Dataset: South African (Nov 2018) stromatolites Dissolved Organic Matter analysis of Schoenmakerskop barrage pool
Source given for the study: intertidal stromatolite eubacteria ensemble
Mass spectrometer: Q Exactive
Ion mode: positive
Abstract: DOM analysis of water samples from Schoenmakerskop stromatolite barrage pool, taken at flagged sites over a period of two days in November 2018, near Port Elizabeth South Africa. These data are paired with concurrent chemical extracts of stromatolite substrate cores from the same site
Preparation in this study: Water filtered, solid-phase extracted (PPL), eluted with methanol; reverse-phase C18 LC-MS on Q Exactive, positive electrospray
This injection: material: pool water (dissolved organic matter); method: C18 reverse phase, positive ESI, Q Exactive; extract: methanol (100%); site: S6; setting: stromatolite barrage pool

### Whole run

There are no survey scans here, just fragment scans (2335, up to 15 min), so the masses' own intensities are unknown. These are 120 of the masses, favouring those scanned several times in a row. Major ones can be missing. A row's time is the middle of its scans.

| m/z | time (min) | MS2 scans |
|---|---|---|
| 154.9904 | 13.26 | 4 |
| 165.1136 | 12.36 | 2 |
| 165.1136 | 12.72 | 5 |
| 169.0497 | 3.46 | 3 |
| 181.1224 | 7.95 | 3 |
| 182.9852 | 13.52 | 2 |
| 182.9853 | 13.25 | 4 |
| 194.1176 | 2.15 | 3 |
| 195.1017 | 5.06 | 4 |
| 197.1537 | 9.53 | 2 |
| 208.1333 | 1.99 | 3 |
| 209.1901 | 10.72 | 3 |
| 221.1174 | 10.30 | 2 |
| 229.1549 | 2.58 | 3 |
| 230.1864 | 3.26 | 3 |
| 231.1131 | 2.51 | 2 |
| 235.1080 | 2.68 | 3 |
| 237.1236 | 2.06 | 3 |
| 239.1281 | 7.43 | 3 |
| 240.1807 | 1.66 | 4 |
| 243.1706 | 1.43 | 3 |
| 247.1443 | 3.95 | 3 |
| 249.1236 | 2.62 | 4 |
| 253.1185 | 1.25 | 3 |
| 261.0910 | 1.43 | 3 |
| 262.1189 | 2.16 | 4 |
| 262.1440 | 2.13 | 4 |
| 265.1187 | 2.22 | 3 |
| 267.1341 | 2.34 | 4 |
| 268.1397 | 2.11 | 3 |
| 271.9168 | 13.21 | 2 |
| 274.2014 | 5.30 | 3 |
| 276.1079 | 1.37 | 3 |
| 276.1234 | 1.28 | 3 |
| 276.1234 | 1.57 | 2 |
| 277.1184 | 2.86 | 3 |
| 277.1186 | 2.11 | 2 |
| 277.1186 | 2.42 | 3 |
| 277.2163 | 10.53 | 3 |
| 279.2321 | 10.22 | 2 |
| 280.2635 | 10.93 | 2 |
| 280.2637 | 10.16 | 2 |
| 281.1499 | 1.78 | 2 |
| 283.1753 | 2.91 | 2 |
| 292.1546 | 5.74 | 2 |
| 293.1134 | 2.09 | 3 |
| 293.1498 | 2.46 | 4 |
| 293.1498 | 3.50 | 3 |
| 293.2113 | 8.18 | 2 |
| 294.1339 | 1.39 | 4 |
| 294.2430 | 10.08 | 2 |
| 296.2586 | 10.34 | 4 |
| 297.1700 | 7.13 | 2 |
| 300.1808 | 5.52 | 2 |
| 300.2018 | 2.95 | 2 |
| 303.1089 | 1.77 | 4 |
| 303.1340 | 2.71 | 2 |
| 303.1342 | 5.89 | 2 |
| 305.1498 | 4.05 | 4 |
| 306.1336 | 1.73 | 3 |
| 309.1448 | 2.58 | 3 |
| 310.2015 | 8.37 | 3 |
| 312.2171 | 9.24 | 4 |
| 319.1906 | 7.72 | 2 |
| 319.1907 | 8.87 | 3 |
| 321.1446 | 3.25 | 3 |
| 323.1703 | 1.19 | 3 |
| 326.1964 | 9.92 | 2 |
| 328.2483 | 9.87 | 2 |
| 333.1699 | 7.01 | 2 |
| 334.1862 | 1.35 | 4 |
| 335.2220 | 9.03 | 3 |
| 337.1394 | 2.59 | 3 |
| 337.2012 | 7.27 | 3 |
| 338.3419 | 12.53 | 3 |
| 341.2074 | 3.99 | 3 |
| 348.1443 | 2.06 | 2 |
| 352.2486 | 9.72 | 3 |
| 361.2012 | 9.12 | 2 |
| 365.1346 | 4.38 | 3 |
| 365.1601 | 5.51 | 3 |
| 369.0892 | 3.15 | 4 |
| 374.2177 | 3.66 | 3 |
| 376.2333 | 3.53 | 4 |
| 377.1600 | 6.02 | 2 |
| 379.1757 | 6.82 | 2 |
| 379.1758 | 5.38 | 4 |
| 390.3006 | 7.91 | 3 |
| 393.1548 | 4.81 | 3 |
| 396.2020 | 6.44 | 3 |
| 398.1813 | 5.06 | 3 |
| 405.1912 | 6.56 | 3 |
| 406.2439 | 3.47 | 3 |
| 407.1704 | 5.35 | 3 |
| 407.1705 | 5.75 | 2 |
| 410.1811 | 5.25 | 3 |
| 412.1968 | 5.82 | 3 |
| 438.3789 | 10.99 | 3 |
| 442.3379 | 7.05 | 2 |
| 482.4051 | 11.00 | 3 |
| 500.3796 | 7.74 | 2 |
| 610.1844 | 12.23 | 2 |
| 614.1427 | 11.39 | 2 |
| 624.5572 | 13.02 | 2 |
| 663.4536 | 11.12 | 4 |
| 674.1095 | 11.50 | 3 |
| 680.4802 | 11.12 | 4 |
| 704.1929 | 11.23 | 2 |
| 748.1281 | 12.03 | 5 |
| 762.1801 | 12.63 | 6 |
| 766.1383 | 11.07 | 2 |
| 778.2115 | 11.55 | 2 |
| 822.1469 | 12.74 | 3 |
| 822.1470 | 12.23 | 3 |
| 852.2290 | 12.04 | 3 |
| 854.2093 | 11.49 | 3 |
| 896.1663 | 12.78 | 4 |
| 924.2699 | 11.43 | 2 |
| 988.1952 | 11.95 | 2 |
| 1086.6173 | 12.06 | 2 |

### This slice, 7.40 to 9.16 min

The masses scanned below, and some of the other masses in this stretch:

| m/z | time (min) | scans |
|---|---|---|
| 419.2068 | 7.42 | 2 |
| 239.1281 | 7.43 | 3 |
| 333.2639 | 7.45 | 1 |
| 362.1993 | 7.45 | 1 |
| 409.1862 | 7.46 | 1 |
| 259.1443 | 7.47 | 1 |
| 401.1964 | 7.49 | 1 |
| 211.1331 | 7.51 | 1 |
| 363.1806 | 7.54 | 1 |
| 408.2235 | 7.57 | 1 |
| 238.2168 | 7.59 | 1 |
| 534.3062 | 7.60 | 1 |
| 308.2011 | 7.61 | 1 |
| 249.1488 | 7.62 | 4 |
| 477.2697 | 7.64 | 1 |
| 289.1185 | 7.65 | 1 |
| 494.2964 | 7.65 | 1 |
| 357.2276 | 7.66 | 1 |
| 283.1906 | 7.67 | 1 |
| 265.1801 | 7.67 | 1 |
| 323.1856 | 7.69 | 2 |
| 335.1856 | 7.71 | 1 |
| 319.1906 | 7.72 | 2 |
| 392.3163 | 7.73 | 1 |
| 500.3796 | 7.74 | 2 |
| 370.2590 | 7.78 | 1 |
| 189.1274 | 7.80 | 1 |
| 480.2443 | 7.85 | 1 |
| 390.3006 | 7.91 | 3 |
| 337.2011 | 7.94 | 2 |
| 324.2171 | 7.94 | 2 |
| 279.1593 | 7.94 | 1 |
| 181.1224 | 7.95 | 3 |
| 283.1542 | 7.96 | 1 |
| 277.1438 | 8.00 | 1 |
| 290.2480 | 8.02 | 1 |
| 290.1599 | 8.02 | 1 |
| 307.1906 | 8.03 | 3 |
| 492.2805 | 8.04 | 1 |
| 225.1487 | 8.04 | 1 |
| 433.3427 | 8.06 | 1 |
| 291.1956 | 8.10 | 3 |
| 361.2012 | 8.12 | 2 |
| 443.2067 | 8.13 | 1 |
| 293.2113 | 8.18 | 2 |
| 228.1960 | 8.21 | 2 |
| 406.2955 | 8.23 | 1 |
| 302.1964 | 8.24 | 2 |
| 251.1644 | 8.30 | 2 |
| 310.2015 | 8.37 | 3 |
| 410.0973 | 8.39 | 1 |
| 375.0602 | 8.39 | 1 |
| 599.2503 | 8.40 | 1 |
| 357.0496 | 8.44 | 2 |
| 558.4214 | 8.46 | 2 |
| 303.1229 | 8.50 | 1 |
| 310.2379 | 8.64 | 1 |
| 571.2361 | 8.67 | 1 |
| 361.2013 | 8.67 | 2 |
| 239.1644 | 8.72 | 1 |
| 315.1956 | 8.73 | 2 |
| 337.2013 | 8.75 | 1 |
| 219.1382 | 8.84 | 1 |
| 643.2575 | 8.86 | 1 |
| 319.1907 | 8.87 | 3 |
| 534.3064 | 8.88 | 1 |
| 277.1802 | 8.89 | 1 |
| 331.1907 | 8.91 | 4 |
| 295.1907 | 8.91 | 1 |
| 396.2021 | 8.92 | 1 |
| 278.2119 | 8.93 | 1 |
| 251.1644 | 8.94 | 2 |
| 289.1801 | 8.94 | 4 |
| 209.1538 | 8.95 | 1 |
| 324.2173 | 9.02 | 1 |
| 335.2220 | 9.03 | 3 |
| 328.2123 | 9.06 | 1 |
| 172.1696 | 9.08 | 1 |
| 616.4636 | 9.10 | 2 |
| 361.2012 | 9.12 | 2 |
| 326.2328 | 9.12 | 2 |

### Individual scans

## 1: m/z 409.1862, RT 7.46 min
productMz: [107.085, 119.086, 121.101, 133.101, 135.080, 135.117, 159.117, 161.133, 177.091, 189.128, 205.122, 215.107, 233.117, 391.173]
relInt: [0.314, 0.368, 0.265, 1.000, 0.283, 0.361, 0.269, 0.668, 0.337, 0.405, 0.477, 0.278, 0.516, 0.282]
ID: C21H29O8+; most likely C21H28O8 as [M+H]+. No structure assigned.
Annotated peaks: m/z 107.085 C8H11+; m/z 119.086 C9H11+; m/z 135.080 C9H11O+; m/z 135.117 C10H15+; m/z 159.117 C12H15+; m/z 161.133 C12H17+; m/z 177.091 C11H13O2+; m/z 189.128 C13H17O+; m/z 205.122 C13H17O2+; m/z 215.107 C14H15O2+; m/z 233.117 C14H17O3+

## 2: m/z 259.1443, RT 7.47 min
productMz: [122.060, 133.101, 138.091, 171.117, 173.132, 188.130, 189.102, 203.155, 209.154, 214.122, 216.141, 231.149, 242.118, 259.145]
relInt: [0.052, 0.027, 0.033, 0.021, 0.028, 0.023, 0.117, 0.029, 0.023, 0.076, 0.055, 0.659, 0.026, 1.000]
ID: C15H19N2O2+; most likely C15H18N2O2 as [M+H]+. No structure assigned.
Annotated peaks: m/z 122.060 C7H8NO+; m/z 138.091 C8H12NO+; m/z 173.132 C13H17+ loss of C2H2N2O2; m/z 189.102 C11H13N2O+ loss of C4H6O; m/z 203.155 C13H19N2+ loss of C2O2; m/z 214.122 C14H16NO+ loss of CH3NO; m/z 231.149 C14H19N2O+ loss of CO; m/z 259.145 C15H19N2O2+ precursor

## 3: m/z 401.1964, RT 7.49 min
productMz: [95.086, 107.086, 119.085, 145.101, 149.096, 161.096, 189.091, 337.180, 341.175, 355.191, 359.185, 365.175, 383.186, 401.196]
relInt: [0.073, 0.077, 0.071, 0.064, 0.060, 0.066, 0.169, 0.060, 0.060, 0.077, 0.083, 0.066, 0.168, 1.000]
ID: The ion is C23H29O6+.
Annotated peaks: m/z 95.086 C7H11+; m/z 107.086 C8H11+; m/z 119.085 C9H11+; m/z 145.101 C11H13+; m/z 149.096 C10H13O+; m/z 161.096 C11H13O+; m/z 189.091 C12H13O2+; m/z 337.180 C22H25O3+ loss of CH2O2 + H2O; m/z 341.175 C21H25O4+ loss of C2H4O2; m/z 355.191 C22H27O4+ loss of CH2O2; m/z 359.185 C21H27O5+ loss of C2H2O; m/z 365.175 C23H25O4+ loss of 2 H2O; m/z 383.186 C23H27O5+ loss of H2O; m/z 401.196 C23H29O6+ precursor

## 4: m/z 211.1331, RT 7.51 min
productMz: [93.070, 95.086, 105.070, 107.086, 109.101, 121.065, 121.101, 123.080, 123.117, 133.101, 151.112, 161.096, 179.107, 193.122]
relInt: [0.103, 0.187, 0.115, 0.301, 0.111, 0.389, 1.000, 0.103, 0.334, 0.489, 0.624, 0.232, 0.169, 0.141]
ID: C12H19O3+; most likely C12H18O3 as [M+H]+. No structure assigned.
Annotated peaks: m/z 93.070 C7H9+; m/z 95.086 C7H11+; m/z 105.070 C8H9+; m/z 107.086 C8H11+; m/z 109.101 C8H13+; m/z 121.065 C8H9O+ loss of C4H10O2; m/z 123.117 C9H15+ loss of C3H4O3; m/z 151.112 C10H15O+ loss of C2H4O2; m/z 161.096 C11H13O+; m/z 179.107 C11H15O2+ loss of CH4O; m/z 193.122 C12H17O2+ loss of H2O

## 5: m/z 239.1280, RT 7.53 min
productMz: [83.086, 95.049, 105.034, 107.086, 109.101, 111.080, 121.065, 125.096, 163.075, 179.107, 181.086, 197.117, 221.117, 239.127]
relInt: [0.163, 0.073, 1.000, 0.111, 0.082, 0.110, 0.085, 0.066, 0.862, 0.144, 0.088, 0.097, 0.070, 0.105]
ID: C13H19O4+; most likely C13H18O4 as [M+H]+. No structure assigned. Class: Benzene and substituted derivatives.
Annotated peaks: m/z 83.086 C6H11+; m/z 95.049 C6H7O+; m/z 105.034 C7H5O+; m/z 107.086 C8H11+; m/z 109.101 C8H13+; m/z 111.080 C7H11O+; m/z 121.065 C8H9O+; m/z 125.096 C8H13O+; m/z 163.075 C10H11O2+ loss of C3H8O2; m/z 179.107 C11H15O2+ loss of C2H4O2; m/z 181.086 C10H13O3+ loss of C3H6O; m/z 197.117 C11H17O3+ loss of C2H2O; m/z 221.117 C13H17O3+ loss of H2O; m/z 239.127 C13H19O4+ precursor

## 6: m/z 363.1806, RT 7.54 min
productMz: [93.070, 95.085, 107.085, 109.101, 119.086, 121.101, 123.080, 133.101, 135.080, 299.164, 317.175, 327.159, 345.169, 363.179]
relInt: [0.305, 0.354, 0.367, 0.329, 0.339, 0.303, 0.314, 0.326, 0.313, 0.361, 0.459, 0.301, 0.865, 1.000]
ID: C20H27O6+; most likely C20H26O6 as [M+H]+. No structure assigned.
Annotated peaks: m/z 93.070 C7H9+; m/z 95.085 C7H11+; m/z 107.085 C8H11+; m/z 109.101 C8H13+; m/z 119.086 C9H11+; m/z 135.080 C9H11O+; m/z 299.164 C19H23O3+ loss of CH2O2 + H2O; m/z 317.175 C19H25O4+ loss of CH2O2; m/z 327.159 C20H23O4+ loss of 2 H2O; m/z 345.169 C20H25O5+ loss of H2O; m/z 363.179 C20H27O6+ precursor

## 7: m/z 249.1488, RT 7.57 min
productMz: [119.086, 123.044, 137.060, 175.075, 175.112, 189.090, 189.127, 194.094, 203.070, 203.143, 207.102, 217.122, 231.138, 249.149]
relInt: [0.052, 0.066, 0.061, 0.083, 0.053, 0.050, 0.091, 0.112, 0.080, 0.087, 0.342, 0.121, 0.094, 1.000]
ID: The ion is C15H21O3+.
Annotated peaks: m/z 119.086 C9H11+; m/z 123.044 C7H7O2+; m/z 137.060 C8H9O2+; m/z 175.075 C11H11O2+ loss of C4H10O; m/z 175.112 C12H15O+ loss of C3H6O2; m/z 189.090 C12H13O2+ loss of C3H8O; m/z 189.127 C13H17O+ loss of C2H4O2; m/z 194.094 C11H14O3+•; m/z 203.143 C14H19O+ loss of CH2O2; m/z 207.102 C12H15O3+ loss of C3H6; m/z 217.122 C14H17O2+ loss of CH4O; m/z 231.138 C15H19O2+ loss of H2O; m/z 249.149 C15H21O3+ precursor

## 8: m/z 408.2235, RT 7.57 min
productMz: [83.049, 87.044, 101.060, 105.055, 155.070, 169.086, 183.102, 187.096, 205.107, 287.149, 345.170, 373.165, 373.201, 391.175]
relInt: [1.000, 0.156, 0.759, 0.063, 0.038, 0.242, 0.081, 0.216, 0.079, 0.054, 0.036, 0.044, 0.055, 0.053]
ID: C18H34NO9+; most likely C18H30O9 as [M+NH4]+. No structure assigned. Class: Carboxylic acids and derivatives.
Annotated peaks: m/z 83.049 C5H7O+; m/z 87.044 C4H7O2+; m/z 101.060 C5H9O2+; m/z 105.055 C4H9O3+; m/z 169.086 C9H13O3+; m/z 183.102 C10H15O3+; m/z 187.096 C9H15O4+; m/z 205.107 C9H17O5+; m/z 287.149 C14H23O6+

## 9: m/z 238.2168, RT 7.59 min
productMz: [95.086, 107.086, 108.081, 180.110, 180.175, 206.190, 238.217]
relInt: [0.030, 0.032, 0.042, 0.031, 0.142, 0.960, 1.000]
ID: The ion is C15H28NO+.
Annotated peaks: m/z 108.081 C7H10N+; m/z 180.175 C12H22N+ loss of C3H6O; m/z 206.190 C14H24N+ loss of CH4O; m/z 238.217 C15H28NO+ precursor

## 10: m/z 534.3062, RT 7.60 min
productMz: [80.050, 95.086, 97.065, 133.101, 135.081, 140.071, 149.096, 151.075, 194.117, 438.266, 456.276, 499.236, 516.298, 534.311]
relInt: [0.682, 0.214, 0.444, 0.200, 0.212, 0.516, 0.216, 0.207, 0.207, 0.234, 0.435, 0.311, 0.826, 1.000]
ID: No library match. Formula candidates: C24H49NNaO8S+ 0.13. Fragments with one fitting formula: 149.096 C10H13O+, 140.071 C7H10NO2+, 135.081 C9H11O+, 97.065 C6H9O+, 95.086 C7H11+, 80.050 C5H6N+.

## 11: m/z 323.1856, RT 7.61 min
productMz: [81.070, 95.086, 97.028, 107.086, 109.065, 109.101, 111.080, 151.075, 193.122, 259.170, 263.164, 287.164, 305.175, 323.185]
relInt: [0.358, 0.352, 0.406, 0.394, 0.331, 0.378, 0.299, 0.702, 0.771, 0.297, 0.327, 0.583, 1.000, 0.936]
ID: The ion is C18H27O5+.
Annotated peaks: m/z 81.070 C6H9+; m/z 95.086 C7H11+; m/z 97.028 C5H5O2+; m/z 107.086 C8H11+; m/z 109.065 C7H9O+; m/z 109.101 C8H13+; m/z 111.080 C7H11O+; m/z 151.075 C9H11O2+; m/z 193.122 C12H17O2+; m/z 259.170 C17H23O2+ loss of CH2O2 + H2O; m/z 263.164 C16H23O3+ loss of C2H4O2; m/z 287.164 C18H23O3+ loss of 2 H2O; m/z 305.175 C18H25O4+ loss of H2O; m/z 323.185 C18H27O5+ precursor

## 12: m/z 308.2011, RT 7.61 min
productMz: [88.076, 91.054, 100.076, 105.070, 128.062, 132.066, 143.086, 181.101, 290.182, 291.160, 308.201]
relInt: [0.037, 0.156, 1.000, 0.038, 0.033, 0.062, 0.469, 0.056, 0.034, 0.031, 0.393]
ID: The ion is C21H26NO+.
Structure candidates for C21H27NO2 [M+H-H2O]+, most likely first: CCC(=O)N(C)CC(C)C(O)(Cc1ccccc1)c1ccccc1: 0.04; 3-methyl-4-morpholin-4-yl-1,2-diphenylbutan-2-ol, CC(CN1CCOCC1)C(O)(Cc1ccccc1)c1ccccc1: 0.03; Norpropoxyphene, CCC(=O)OC(Cc1ccccc1)(c1ccccc1)C(C)CNC: 0.03; other: 0.90
Annotated peaks: m/z 91.054 C7H7+; m/z 100.076 C5H10NO+; m/z 143.086 C11H11+; m/z 181.101 C14H13+; m/z 308.201 C21H26NO+ precursor

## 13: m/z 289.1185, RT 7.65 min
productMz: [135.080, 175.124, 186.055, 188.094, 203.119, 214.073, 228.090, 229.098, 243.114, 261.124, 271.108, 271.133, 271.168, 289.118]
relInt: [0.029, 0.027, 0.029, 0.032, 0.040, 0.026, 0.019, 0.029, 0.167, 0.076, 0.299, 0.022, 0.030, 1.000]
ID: C15H17N2O4+; most likely C15H16N2O4 as [M+H]+. No structure assigned.
Annotated peaks: m/z 135.080 C9H11O+; m/z 175.124 C11H15N2+; m/z 186.055 C11H8NO2+; m/z 188.094 C11H12N2O+•; m/z 203.119 C12H15N2O+ loss of C3H2O3; m/z 229.098 C13H13N2O2+ loss of C2H4O2; m/z 243.114 C14H15N2O2+ loss of CH2O2; m/z 261.124 C14H17N2O3+ loss of CO; m/z 271.108 C15H15N2O3+ loss of H2O; m/z 289.118 C15H17N2O4+ precursor

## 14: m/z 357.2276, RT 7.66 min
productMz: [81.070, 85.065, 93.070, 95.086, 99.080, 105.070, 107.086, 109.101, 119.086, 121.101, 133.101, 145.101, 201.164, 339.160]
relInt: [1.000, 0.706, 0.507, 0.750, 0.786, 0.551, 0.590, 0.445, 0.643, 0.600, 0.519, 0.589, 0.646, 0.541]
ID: C19H33O6+; most likely C19H32O6 as [M+H]+. No structure assigned.
Annotated peaks: m/z 81.070 C6H9+; m/z 85.065 C5H9O+; m/z 93.070 C7H9+; m/z 95.086 C7H11+; m/z 99.080 C6H11O+; m/z 105.070 C8H9+; m/z 107.086 C8H11+; m/z 109.101 C8H13+; m/z 119.086 C9H11+; m/z 145.101 C11H13+

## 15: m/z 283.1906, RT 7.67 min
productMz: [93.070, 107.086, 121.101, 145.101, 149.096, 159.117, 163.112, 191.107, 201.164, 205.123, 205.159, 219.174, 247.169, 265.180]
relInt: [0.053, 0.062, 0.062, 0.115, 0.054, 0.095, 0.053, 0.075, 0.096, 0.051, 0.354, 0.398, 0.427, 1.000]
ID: C16H27O4+; most likely C16H26O4 as [M+H]+. No structure assigned.
Annotated peaks: m/z 93.070 C7H9+; m/z 107.086 C8H11+; m/z 145.101 C11H13+; m/z 149.096 C10H13O+; m/z 163.112 C11H15O+; m/z 201.164 C15H21+; m/z 205.159 C14H21O+ loss of C2H6O3; m/z 219.174 C15H23O+ loss of CH2O2 + H2O; m/z 247.169 C16H23O2+ loss of 2 H2O; m/z 265.180 C16H25O3+ loss of H2O

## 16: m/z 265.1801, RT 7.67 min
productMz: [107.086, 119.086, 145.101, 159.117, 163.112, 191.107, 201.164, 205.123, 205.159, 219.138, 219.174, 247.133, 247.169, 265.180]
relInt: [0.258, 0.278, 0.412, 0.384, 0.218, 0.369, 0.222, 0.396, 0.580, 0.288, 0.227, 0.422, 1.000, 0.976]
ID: The ion is C16H25O3+.
Annotated peaks: m/z 107.086 C8H11+; m/z 119.086 C9H11+; m/z 145.101 C11H13+; m/z 159.117 C12H15+; m/z 163.112 C11H15O+; m/z 191.107 C12H15O2+ loss of C4H10O; m/z 201.164 C15H21+ loss of CH2O2 + H2O; m/z 205.123 C13H17O2+ loss of C3H8O; m/z 205.159 C14H21O+ loss of C2H4O2; m/z 219.138 C14H19O2+ loss of C2H6O; m/z 219.174 C15H23O+ loss of CH2O2; m/z 247.169 C16H23O2+ loss of H2O; m/z 265.180 C16H25O3+ precursor

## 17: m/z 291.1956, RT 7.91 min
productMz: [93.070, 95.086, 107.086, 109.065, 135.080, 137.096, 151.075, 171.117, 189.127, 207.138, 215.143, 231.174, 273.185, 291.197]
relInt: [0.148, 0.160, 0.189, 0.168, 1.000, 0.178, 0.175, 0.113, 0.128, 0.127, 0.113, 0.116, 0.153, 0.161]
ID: C18H27O3+; most likely C18H26O3 as [M+H]+. No structure assigned.
Structure candidates for C18H26O3 [M+H]+, most likely first: 15,16-bisnor-13-oxo-8(17),11Elabdadien-19-oic acid, C=C1CCC2C(C)(C(=O)O)CCCC2(C)C1C=CC(C)=O: 0.09; CC(=O)C=CC=C(C)C=CC12OC1(C)CC(O)CC2(C)C (in silico): 0.04; other: 0.87
Annotated peaks: m/z 93.070 C7H9+; m/z 95.086 C7H11+; m/z 107.086 C8H11+; m/z 109.065 C7H9O+; m/z 135.080 C9H11O+; m/z 137.096 C9H13O+; m/z 151.075 C9H11O2+; m/z 171.117 C13H15+; m/z 189.127 C13H17O+; m/z 207.138 C13H19O2+ loss of C5H8O; m/z 215.143 C15H19O+ loss of C3H8O2; m/z 231.174 C16H23O+ loss of C2H4O2; m/z 273.185 C18H25O2+ loss of H2O; m/z 291.197 C18H27O3+ precursor

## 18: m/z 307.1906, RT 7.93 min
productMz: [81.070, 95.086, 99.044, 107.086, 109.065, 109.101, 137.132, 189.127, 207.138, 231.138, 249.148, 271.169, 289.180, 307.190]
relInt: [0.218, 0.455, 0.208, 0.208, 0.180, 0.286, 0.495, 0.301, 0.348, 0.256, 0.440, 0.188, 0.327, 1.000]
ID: The ion is C18H27O4+.
Annotated peaks: m/z 81.070 C6H9+; m/z 95.086 C7H11+; m/z 99.044 C5H7O2+; m/z 107.086 C8H11+; m/z 109.065 C7H9O+; m/z 109.101 C8H13+; m/z 137.132 C10H17+; m/z 189.127 C13H17O+; m/z 207.138 C13H19O2+; m/z 231.138 C15H19O2+ loss of C3H8O2; m/z 249.148 C15H21O3+ loss of C3H6O; m/z 271.169 C18H23O2+ loss of 2 H2O; m/z 289.180 C18H25O3+ loss of H2O; m/z 307.190 C18H27O4+ precursor

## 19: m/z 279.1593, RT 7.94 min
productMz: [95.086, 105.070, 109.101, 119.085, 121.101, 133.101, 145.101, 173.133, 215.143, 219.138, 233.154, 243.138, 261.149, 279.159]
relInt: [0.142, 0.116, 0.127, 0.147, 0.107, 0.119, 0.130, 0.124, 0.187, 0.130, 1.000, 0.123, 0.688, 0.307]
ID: C16H23O4+; most likely C16H22O4 as [M+H]+. No structure assigned.
Annotated peaks: m/z 95.086 C7H11+; m/z 105.070 C8H9+; m/z 109.101 C8H13+; m/z 119.085 C9H11+; m/z 145.101 C11H13+; m/z 173.133 C13H17+; m/z 215.143 C15H19O+ loss of CH2O2 + H2O; m/z 219.138 C14H19O2+ loss of C2H4O2; m/z 233.154 C15H21O2+ loss of CH2O2; m/z 243.138 C16H19O2+ loss of 2 H2O; m/z 261.149 C16H21O3+ loss of H2O; m/z 279.159 C16H23O4+ precursor

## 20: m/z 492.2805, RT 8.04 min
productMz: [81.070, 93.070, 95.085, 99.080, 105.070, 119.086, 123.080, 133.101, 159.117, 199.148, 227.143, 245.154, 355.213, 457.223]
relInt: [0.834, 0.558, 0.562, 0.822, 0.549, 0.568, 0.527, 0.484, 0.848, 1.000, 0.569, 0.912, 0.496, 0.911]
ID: Ion formula probably C23H42NO10+.
Annotated peaks: m/z 81.070 C6H9+; m/z 93.070 C7H9+; m/z 95.085 C7H11+; m/z 99.080 C6H11O+; m/z 105.070 C8H9+; m/z 119.086 C9H11+; m/z 159.117 C12H15+; m/z 199.148 C15H19+; m/z 227.143 C16H19O+; m/z 245.154 C16H21O2+; m/z 355.213 C19H31O6+

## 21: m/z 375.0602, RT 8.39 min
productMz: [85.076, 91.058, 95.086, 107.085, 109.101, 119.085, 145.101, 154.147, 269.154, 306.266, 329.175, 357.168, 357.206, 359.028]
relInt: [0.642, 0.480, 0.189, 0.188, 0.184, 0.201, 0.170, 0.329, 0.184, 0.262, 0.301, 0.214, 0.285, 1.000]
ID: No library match. Formula: undetermined. Fragments with one fitting formula: 145.101 C11H13+, 119.085 C9H11+, 109.101 C8H13+, 107.085 C8H11+, 95.086 C7H11+, 85.076 C4H9N2+.

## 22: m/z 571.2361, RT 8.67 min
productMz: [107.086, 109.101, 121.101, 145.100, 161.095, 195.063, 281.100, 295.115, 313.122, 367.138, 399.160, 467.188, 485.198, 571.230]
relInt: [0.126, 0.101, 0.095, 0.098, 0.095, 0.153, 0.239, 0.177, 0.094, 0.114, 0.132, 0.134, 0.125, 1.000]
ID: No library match. Formula: undetermined. Fragments with one fitting formula: 109.101 C8H13+, 107.086 C8H11+.

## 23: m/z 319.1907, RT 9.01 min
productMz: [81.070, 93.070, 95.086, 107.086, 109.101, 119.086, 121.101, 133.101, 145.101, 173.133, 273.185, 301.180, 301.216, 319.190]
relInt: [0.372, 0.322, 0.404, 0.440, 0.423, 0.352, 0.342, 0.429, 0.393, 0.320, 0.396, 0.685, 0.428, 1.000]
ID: The ion is C19H27O4+.
Annotated peaks: m/z 81.070 C6H9+; m/z 93.070 C7H9+; m/z 95.086 C7H11+; m/z 107.086 C8H11+; m/z 109.101 C8H13+; m/z 119.086 C9H11+; m/z 145.101 C11H13+; m/z 173.133 C13H17+; m/z 273.185 C18H25O2+ loss of CH2O2; m/z 301.180 C19H25O3+ loss of H2O; m/z 319.190 C19H27O4+ precursor

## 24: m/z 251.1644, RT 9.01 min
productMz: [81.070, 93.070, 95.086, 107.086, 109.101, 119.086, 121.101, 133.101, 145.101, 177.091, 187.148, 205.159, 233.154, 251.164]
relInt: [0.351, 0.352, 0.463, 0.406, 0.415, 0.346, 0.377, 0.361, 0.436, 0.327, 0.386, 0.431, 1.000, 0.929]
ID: The ion is C15H23O3+.
Annotated peaks: m/z 81.070 C6H9+; m/z 93.070 C7H9+; m/z 95.086 C7H11+; m/z 107.086 C8H11+; m/z 109.101 C8H13+; m/z 119.086 C9H11+; m/z 145.101 C11H13+; m/z 177.091 C11H13O2+ loss of C4H10O; m/z 187.148 C14H19+ loss of CH2O2 + H2O; m/z 205.159 C14H21O+ loss of CH2O2; m/z 233.154 C15H21O2+ loss of H2O; m/z 251.164 C15H23O3+ precursor

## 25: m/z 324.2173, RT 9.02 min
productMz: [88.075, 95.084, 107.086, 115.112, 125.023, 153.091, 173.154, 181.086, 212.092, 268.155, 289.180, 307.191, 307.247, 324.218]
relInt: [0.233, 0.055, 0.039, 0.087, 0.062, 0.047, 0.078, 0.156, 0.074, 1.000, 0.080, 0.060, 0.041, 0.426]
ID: C18H30NO4+; most likely C18H29NO4 as [M+H]+. No structure assigned.
Annotated peaks: m/z 88.075 C4H10NO+; m/z 115.112 C7H15O+; m/z 125.023 C6H5O3+; m/z 153.091 C9H13O2+; m/z 173.154 C10H21O2+; m/z 181.086 C10H13O3+; m/z 212.092 C10H14NO4+; m/z 268.155 C14H22NO4+ loss of C4H8; m/z 289.180 C18H25O3+ loss of H2O + NH3; m/z 307.191 C18H27O4+ loss of NH3; m/z 324.218 C18H30NO4+ precursor

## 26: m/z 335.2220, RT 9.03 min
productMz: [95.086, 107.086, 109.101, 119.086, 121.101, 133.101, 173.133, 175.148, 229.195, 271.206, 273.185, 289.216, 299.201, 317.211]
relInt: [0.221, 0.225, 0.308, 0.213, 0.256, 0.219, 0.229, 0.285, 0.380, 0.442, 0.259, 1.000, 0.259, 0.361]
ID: The ion is C20H31O4+.
Structure candidates for C20H30O4 [M+H]+, most likely first: Agathic acid, C=C1CCC2C(C)(C(=O)O)CCCC2(C)C1CCC(C)=CC(=O)O: 0.17; CC12CCC3C(CCC4C(C)(C(=O)O)CCCC34C)(CC(=O)O1)C2: 0.06; C=CC1(C)CC(O)C2(CCC3C(C)(C(=O)O)CCCC3(C)C2=O)C1: 0.05; CC12CCC3C(CCC4C(C)(C(=O)O)CCCC34C)(C1)OC(=O)C2: 0.05; other: 0.67
Annotated peaks: m/z 95.086 C7H11+; m/z 107.086 C8H11+; m/z 109.101 C8H13+; m/z 119.086 C9H11+; m/z 173.133 C13H17+; m/z 175.148 C13H19+; m/z 229.195 C17H25+; m/z 271.206 C19H27O+ loss of CH2O2 + H2O; m/z 273.185 C18H25O2+ loss of C2H6O2; m/z 289.216 C19H29O2+ loss of CH2O2; m/z 299.201 C20H27O2+ loss of 2 H2O; m/z 317.211 C20H29O3+ loss of H2O

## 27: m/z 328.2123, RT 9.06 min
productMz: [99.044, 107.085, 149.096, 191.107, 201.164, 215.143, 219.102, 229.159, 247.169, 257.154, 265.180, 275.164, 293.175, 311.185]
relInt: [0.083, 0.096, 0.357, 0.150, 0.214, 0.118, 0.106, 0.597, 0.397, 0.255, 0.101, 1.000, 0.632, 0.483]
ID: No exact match. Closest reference: Isolactarorufin, CC1(C)CC2C(C1)C(C)(O)C13CC1(COC3=O)C2O ([M+NH4]+ 284.1856), shifted by +44.0262 (+C2H4O). So [M+NH4]+ of C17H26O5. The link is tentative.
Annotated peaks: m/z 99.044 C5H7O2+; m/z 107.085 C8H11+; m/z 149.096 C10H13O+; m/z 215.143 C15H19O+; m/z 229.159 C16H21O+; m/z 247.169 C16H23O2+; m/z 257.154 C17H21O2+; m/z 265.180 C16H25O3+ loss of CH5NO2; m/z 275.164 C17H23O3+ loss of 2 H2O + NH3; m/z 293.175 C17H25O4+ loss of H2O + NH3; m/z 311.185 C17H27O5+ loss of NH3

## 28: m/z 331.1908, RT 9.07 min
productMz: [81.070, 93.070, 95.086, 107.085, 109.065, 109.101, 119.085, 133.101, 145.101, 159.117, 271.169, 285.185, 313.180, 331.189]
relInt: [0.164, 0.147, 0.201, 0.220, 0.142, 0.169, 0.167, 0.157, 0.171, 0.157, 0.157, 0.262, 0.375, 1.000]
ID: The ion is C20H27O4+.
Annotated peaks: m/z 81.070 C6H9+; m/z 93.070 C7H9+; m/z 95.086 C7H11+; m/z 107.085 C8H11+; m/z 109.065 C7H9O+; m/z 109.101 C8H13+; m/z 119.085 C9H11+; m/z 145.101 C11H13+; m/z 159.117 C12H15+; m/z 271.169 C18H23O2+ loss of C2H4O2; m/z 285.185 C19H25O2+ loss of CH2O2; m/z 313.180 C20H25O3+ loss of H2O; m/z 331.189 C20H27O4+ precursor

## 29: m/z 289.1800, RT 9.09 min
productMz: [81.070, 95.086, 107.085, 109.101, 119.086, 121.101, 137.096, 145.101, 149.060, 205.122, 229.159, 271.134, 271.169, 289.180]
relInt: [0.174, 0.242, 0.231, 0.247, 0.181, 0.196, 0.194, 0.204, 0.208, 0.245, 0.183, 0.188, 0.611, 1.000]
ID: The ion is C18H25O3+.
Annotated peaks: m/z 81.070 C6H9+; m/z 95.086 C7H11+; m/z 107.085 C8H11+; m/z 109.101 C8H13+; m/z 119.086 C9H11+; m/z 137.096 C9H13O+; m/z 145.101 C11H13+; m/z 149.060 C9H9O2+; m/z 205.122 C13H17O2+ loss of C5H8O; m/z 229.159 C16H21O+ loss of C2H4O2; m/z 271.169 C18H23O2+ loss of H2O; m/z 289.180 C18H25O3+ precursor

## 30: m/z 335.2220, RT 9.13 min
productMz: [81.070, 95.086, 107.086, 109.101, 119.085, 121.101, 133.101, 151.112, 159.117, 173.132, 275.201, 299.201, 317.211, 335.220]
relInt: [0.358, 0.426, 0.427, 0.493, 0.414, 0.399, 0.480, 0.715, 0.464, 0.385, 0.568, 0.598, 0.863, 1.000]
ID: The ion is C20H31O4+.
Annotated peaks: m/z 81.070 C6H9+; m/z 95.086 C7H11+; m/z 107.086 C8H11+; m/z 109.101 C8H13+; m/z 119.085 C9H11+; m/z 151.112 C10H15O+; m/z 159.117 C12H15+; m/z 173.132 C13H17+; m/z 275.201 C18H27O2+ loss of C2H4O2; m/z 299.201 C20H27O2+ loss of 2 H2O; m/z 317.211 C20H29O3+ loss of H2O; m/z 335.220 C20H31O4+ precursor

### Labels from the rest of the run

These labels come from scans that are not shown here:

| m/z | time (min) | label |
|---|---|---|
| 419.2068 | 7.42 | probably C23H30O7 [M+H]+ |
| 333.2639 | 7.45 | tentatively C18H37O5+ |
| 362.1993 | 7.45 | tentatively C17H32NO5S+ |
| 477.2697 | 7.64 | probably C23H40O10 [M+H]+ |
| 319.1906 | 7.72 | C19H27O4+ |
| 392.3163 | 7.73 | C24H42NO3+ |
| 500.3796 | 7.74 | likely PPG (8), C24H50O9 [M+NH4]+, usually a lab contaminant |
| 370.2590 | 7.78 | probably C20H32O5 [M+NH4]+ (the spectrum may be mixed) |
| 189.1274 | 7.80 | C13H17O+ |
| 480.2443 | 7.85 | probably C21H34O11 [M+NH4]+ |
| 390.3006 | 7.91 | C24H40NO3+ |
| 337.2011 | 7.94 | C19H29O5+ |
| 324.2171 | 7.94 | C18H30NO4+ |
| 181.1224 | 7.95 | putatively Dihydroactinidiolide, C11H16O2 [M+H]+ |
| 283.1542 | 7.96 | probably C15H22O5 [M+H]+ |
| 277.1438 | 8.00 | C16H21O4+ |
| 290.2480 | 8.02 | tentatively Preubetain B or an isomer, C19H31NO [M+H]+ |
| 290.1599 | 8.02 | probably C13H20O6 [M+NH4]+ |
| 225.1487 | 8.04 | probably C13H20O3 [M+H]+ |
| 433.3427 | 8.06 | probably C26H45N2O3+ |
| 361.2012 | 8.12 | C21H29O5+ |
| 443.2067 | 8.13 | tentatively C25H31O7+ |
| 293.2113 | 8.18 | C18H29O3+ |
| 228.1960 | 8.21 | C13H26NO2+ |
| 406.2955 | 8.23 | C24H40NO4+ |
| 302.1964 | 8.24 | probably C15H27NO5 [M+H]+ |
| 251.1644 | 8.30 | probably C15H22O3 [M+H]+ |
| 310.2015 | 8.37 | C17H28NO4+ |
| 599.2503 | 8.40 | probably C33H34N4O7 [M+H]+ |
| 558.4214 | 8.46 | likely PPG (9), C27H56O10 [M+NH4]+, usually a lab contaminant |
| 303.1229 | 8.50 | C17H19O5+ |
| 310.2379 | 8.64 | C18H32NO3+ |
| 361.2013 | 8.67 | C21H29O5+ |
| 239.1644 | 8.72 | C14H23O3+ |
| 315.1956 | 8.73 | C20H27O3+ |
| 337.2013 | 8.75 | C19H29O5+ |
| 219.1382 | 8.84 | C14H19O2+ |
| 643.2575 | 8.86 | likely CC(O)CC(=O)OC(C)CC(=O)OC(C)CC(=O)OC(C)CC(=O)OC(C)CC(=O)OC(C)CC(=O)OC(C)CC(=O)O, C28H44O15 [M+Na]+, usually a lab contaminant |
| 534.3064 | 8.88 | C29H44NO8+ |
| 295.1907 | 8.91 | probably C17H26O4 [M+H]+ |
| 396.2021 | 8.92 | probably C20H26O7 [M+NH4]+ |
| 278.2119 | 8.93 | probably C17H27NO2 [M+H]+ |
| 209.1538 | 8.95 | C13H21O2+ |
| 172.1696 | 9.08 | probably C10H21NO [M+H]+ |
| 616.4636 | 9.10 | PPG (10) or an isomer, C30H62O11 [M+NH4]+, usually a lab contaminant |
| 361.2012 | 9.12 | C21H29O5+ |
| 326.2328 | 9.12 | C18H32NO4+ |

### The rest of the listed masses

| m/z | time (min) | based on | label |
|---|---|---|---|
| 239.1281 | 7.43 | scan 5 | probably C13H18O4 [M+H]+ |
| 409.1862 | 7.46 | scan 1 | probably C21H28O8 [M+H]+ |
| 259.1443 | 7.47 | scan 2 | probably C15H18N2O2 [M+H]+ |
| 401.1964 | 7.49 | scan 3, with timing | probably [M+H-H2O]+ of the molecule that gives 419.2068 (C23H30O7) |
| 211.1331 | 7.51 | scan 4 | probably C12H18O3 [M+H]+ |
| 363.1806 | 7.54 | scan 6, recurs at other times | probably C20H26O6 [M+H]+ (perhaps background, or a peak's tail) |
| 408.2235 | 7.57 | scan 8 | probably C18H30O9 [M+NH4]+ |
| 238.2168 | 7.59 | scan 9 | C15H28NO+ |
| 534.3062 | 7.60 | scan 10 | unknown |
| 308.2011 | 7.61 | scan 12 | C21H26NO+ |
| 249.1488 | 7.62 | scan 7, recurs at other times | C15H21O3+ (perhaps background, or a peak's tail) |
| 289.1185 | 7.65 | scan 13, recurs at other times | probably C15H16N2O4 [M+H]+ (perhaps background, or a peak's tail) |
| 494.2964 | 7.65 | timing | probably [M+NH4]+ of the molecule that gives 477.2697 (C23H40O10) |
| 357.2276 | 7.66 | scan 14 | probably C19H32O6 [M+H]+ |
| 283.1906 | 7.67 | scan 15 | probably C16H26O4 [M+H]+ |
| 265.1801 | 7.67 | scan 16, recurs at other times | C16H25O3+ (perhaps background, or a peak's tail) |
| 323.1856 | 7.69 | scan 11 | C18H27O5+ |
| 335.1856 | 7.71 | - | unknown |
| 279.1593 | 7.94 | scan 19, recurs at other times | probably C16H22O4 [M+H]+ (perhaps background, or a peak's tail) |
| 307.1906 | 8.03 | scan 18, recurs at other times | C18H27O4+ (perhaps background, or a peak's tail) |
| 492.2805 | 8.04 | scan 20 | tentatively C23H42NO10+ |
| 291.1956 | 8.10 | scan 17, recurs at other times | probably C18H26O3 [M+H]+ (perhaps background, or a peak's tail) |
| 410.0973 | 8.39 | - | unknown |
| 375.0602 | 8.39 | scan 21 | unknown |
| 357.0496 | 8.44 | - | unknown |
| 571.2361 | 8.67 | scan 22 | unknown |
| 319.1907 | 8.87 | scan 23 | C19H27O4+ |
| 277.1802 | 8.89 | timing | probably [M+H-H2O]+ of the molecule that gives 295.1907 (C17H26O4) |
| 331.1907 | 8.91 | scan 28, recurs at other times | C20H27O4+ (perhaps background, or a peak's tail) |
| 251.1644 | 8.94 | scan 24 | C15H23O3+ |
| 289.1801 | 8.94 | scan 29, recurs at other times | C18H25O3+ (perhaps background, or a peak's tail) |
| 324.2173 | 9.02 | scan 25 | probably C18H29NO4 [M+H]+ |
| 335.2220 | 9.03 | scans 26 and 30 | C20H31O4+ |
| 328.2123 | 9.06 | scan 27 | probably C17H26O5 [M+NH4]+ |

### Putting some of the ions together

- At 7.42 min, 2 masses probably come from one molecule, C23H30O7: 419.2068 [M+H]+ and 401.1964 [M+H-H2O]+.
- At 7.64 min, 2 masses probably come from one molecule, C23H40O10: 477.2697 [M+H]+ and 494.2964 [M+NH4]+.
- At 8.91 min, 2 masses probably come from one molecule, C17H26O4: 295.1907 [M+H]+ and 277.1802 [M+H-H2O]+.